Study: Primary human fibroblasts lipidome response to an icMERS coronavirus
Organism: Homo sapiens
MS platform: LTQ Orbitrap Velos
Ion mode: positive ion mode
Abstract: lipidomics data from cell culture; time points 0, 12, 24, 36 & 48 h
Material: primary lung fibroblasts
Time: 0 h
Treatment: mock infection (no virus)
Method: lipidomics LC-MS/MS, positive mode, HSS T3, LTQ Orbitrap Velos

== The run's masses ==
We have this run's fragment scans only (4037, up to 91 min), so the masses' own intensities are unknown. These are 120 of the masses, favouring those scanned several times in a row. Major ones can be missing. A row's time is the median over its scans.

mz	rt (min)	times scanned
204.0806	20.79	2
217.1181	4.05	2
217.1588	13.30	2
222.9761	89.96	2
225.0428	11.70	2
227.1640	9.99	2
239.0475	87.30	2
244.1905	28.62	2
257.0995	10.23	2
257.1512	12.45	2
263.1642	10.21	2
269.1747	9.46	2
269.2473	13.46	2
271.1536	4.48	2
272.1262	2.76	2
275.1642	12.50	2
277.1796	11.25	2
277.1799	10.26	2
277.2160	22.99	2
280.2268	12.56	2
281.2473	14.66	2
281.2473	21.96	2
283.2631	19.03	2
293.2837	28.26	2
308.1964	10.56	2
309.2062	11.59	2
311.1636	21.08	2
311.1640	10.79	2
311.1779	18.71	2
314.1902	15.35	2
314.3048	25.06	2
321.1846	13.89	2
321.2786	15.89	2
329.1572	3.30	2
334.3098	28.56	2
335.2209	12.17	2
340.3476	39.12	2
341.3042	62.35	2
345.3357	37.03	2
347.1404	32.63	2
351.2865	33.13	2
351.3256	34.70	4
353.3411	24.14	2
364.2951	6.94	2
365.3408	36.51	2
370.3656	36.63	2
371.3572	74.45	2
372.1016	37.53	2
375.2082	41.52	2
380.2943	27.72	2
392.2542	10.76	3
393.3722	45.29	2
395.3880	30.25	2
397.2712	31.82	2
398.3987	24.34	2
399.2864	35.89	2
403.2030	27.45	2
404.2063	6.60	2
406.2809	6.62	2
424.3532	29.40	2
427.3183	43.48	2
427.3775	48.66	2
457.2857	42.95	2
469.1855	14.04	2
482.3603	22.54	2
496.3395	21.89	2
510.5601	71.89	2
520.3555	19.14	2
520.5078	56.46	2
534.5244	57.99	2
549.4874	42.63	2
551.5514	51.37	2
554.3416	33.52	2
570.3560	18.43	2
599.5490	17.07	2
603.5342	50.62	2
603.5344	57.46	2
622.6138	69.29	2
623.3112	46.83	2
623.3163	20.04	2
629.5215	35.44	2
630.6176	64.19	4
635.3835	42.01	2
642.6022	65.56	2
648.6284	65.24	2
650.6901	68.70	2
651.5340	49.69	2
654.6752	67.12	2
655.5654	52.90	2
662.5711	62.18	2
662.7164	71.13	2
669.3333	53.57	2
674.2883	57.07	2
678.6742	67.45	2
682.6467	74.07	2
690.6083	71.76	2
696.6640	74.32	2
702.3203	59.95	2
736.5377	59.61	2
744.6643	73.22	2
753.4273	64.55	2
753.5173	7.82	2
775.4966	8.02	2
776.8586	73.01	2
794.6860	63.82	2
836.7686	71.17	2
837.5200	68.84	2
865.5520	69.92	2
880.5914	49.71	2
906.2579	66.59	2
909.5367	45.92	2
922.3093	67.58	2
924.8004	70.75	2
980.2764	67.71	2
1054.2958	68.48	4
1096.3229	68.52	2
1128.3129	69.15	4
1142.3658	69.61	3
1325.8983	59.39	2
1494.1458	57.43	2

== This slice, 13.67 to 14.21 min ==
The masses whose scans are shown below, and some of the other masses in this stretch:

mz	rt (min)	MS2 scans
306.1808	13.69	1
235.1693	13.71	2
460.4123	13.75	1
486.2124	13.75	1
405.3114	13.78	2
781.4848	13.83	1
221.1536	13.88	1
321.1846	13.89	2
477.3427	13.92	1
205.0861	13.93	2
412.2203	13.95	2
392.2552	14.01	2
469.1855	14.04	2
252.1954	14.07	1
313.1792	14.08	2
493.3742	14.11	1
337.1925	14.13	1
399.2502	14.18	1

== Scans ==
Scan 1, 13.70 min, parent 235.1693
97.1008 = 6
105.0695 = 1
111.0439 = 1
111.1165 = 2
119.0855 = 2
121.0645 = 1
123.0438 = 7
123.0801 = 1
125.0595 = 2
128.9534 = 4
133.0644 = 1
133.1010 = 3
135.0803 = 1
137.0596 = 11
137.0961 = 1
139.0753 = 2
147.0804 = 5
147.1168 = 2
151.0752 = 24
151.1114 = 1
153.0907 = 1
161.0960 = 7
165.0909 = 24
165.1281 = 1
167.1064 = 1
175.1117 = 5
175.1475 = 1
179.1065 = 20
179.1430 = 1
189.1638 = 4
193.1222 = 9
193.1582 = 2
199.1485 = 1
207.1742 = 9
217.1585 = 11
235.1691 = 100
The ion is C15H23O2+. Confidence 1.00.
Fragment ions:
- 235.1691 C15H23O2+ (precursor)
- 217.1585 C15H21O+ (H2O lost)
- 207.1742 C14H23O+ (CO lost)
- 193.1582 C13H21O+ (C2H2O lost)
- 193.1222 C12H17O2+ (C3H6 lost)
- 189.1638 C14H21+ (CH2O2 lost)
- 179.1065 C11H15O2+ (C4H8 lost)
- 175.1475 C13H19+ (C2H4O2 lost)
- 175.1117 C12H15O+ (C3H8O lost)
- 167.1064 C10H15O2+ (C5H8 lost)
- 165.1281 C11H17O+ (C4H6O lost)
- 165.0909 C10H13O2+ (C5H10 lost)
- 161.0960 C11H13O+ (C4H10O lost)
- 153.0907 C9H13O2+ (C6H10 lost)
- 151.1114 C10H15O+ (C5H8O lost)
- 151.0752 C9H11O2+ (C6H12 lost)
- 147.1168 C11H15+ (C4H8O2 lost)
- 147.0804 C10H11O+ (C5H12O lost)
- 139.0753 C8H11O2+ (C7H12 lost)
- 137.0961 C9H13O+ (C6H10O lost)
- 137.0596 C8H9O2+ (C7H14 lost)
- 135.0803 C9H11O+
- 133.1010 C10H13+
- 133.0644 C9H9O+
- 125.0595 C7H9O2+
- 123.0801 C8H11O+
- 123.0438 C7H7O2+
- 119.0855 C9H11+
- 111.1165 C8H15+
- 97.1008 C7H13+

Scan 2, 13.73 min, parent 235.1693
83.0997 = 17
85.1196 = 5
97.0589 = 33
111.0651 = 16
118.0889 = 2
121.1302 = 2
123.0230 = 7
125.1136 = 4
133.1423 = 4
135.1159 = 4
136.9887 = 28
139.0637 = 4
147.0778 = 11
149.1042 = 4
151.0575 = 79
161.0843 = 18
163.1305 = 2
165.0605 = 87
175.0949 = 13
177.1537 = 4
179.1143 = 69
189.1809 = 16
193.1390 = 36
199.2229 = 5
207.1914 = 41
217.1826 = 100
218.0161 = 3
The ion is C15H23O2+. A better scan would help confirm this. Much of the strong signal is not assigned to this ion.

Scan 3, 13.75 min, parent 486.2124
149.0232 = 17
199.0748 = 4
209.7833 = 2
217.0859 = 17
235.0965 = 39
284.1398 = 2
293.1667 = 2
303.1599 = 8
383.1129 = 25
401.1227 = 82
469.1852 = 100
Ion C26H32NO8+, likely [M+NH4]+ of C26H28O8; structure open. Confidence 0.79.
Possible structures for C26H28O8 [M+NH4]+ (probability):
- CC1(C)COC(=O)c2cccc(c2)C(=O)OCC(C)(C)COC(=O)c2cccc(c2)C(=O)OC1 (0.17)
- CC1(C)COC(=O)c2ccc(cc2)C(=O)OCC(C)(C)COC(=O)c2ccc(cc2)C(=O)OC1 (0.16)
- O=C1OCCCCCOC(=O)c2ccc(cc2)C(=O)OCCCCCOC(=O)c2ccc1cc2 (0.15)
- CC1(C)COC(=O)c2ccccc2C(=O)OCC(C)(C)COC(=O)c2ccccc2C(=O)OC1 (0.04)
- none of these (0.48)
Fragment ions:
- 469.1852 C26H29O8+ (NH3 lost)
- 401.1227 C21H21O8+ (C5H11N lost)
- 383.1129 C21H19O7+
- 303.1599 C18H23O4+
- 235.0965 C13H15O4+
- 217.0859 C13H13O3+
- 149.0232 C8H5O3+

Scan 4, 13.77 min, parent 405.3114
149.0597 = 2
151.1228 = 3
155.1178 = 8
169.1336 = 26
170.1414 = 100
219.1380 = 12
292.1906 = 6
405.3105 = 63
Formula candidates: C24H41N2O3+, score 0.82. Top candidate: [M+H]+ of C24H40N2O3. Assuming C24H41N2O3+: fragment formulas: 292.1906 C17H26NO3+, 219.1380 C14H19O2+, 169.1336 C9H17N2O+, 155.1178 C8H15N2O+.

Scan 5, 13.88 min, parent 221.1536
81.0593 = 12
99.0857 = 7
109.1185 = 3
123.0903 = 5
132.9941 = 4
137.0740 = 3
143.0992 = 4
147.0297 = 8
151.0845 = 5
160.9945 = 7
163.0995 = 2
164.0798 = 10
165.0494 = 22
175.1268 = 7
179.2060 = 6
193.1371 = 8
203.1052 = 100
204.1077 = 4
The ion is C14H21O2+. A better scan would help confirm this. Much of the strong signal is not assigned to this ion.

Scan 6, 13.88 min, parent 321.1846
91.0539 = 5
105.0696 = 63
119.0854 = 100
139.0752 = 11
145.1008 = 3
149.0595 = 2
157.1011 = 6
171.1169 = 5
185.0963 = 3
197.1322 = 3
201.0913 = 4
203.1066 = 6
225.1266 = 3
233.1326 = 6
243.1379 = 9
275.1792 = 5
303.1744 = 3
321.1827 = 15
The ion is C22H25O2+. Confidence 1.00.
Fragment ions:
- 321.1827 C22H25O2+ (precursor)
- 275.1792 C21H23+ (CH2O2 lost)
- 243.1379 C16H19O2+ (C6H6 lost)
- 233.1326 C18H17+ (C4H8O2 lost)
- 203.1066 C13H15O2+
- 171.1169 C13H15+
- 157.1011 C12H13+
- 139.0752 C8H11O2+
- 119.0854 C9H11+
- 105.0696 C8H9+
- 91.0539 C7H7+

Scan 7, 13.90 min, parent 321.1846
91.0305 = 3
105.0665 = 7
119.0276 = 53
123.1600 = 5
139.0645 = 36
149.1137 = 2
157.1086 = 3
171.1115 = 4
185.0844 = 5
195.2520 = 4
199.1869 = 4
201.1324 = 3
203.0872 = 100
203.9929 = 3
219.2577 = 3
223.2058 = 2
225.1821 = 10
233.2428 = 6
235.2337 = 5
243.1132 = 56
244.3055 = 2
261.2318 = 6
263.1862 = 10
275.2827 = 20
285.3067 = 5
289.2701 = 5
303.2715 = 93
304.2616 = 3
The ion is C22H25O2+. A better scan would help confirm this. Much of the strong signal is not assigned to this ion.

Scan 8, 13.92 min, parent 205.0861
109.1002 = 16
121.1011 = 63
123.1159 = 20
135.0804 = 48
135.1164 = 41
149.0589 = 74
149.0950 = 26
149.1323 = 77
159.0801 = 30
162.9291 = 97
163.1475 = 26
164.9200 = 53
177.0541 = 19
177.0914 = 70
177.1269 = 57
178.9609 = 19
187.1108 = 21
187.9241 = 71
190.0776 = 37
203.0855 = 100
Reads as inorganic or metal-containing ion. A better scan would help confirm this. Confidence 0.78.

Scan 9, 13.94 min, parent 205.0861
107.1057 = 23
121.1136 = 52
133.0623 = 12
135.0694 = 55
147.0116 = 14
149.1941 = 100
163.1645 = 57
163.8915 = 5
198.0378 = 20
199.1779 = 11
Reads as inorganic or metal-containing ion. A better scan would help confirm this. Confidence 0.78.

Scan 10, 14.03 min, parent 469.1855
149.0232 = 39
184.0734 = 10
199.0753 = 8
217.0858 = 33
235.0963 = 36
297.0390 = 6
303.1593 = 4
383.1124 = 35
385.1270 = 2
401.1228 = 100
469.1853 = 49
Tentative composition C26H29O8+. Confidence 0.76.
Fragment ions:
- 469.1853 C26H29O8+ (precursor)
- 401.1228 C21H21O8+ (C5H8 lost)
- 383.1124 C21H19O7+ (C5H10O lost)
- 303.1593 C18H23O4+
- 297.0390 C16H9O6+
- 235.0963 C13H15O4+
- 217.0858 C13H13O3+
- 199.0753 C13H11O2+
- 149.0232 C8H5O3+

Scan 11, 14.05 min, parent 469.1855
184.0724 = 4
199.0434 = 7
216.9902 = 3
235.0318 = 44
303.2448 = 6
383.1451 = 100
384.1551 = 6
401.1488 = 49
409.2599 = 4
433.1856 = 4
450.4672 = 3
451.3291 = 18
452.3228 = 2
Tentative composition C26H29O8+. A better scan would help confirm this.

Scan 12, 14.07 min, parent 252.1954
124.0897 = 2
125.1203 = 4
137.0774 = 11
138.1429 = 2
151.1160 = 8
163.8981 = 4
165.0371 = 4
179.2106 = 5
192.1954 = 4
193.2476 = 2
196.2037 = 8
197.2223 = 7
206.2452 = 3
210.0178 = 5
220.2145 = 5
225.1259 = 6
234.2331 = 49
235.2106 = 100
Tentative composition C15H26NO2+. Much of the strong signal is not assigned to this ion.

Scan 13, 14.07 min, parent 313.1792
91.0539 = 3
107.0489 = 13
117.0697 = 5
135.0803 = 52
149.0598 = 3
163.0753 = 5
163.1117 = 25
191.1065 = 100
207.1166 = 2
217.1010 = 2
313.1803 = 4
The ion is C20H25O3+. Confidence 1.00.
Fragment ions:
- 313.1803 C20H25O3+ (precursor)
- 191.1065 C12H15O2+
- 163.1117 C11H15O+
- 163.0753 C10H11O2+
- 135.0803 C9H11O+
- 117.0697 C9H9+
- 107.0489 C7H7O+

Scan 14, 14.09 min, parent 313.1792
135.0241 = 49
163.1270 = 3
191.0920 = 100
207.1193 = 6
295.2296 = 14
The ion is C20H25O3+. A better scan would help confirm this. Much of the strong signal is not assigned to this ion.

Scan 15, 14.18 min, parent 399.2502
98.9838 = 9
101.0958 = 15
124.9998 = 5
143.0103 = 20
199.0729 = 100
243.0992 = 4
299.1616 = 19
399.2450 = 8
Tri(butoxyethyl)phosphate, C18H39O7P, [M+H]+, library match (level 2). SMILES CCCCOCCOP(=O)(OCCOCCCC)OCCOCCCC. Class: Organic phosphoric acids and derivatives.
Fragment ions:
- 299.1616 C12H28O6P+
- 243.0992 C8H20O6P+
- 199.0729 C6H16O5P+
- 143.0103 C2H8O5P+
- 124.9998 C2H6O4P+
- 101.0958 C6H13O+
- 98.9838 H4O4P+

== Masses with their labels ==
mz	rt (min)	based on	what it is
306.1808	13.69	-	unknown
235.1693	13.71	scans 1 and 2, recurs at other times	C15H23O2+ (perhaps background, or a peak's tail)
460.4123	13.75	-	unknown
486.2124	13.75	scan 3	probably C26H28O8 [M+NH4]+
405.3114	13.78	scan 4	unknown
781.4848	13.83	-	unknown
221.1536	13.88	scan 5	probably C14H21O2+ (the spectrum may be mixed)
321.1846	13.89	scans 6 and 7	C22H25O2+
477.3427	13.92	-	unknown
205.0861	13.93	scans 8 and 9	probably an inorganic or metal-containing ion
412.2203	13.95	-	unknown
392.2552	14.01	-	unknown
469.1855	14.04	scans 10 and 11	tentatively C26H29O8+
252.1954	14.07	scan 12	tentatively C15H26NO2+ (the spectrum may be mixed)
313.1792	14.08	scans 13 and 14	C20H25O3+
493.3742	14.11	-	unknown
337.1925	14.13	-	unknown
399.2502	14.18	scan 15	putatively Tri(butoxyethyl)phosphate, C18H39O7P [M+H]+, usually a lab contaminant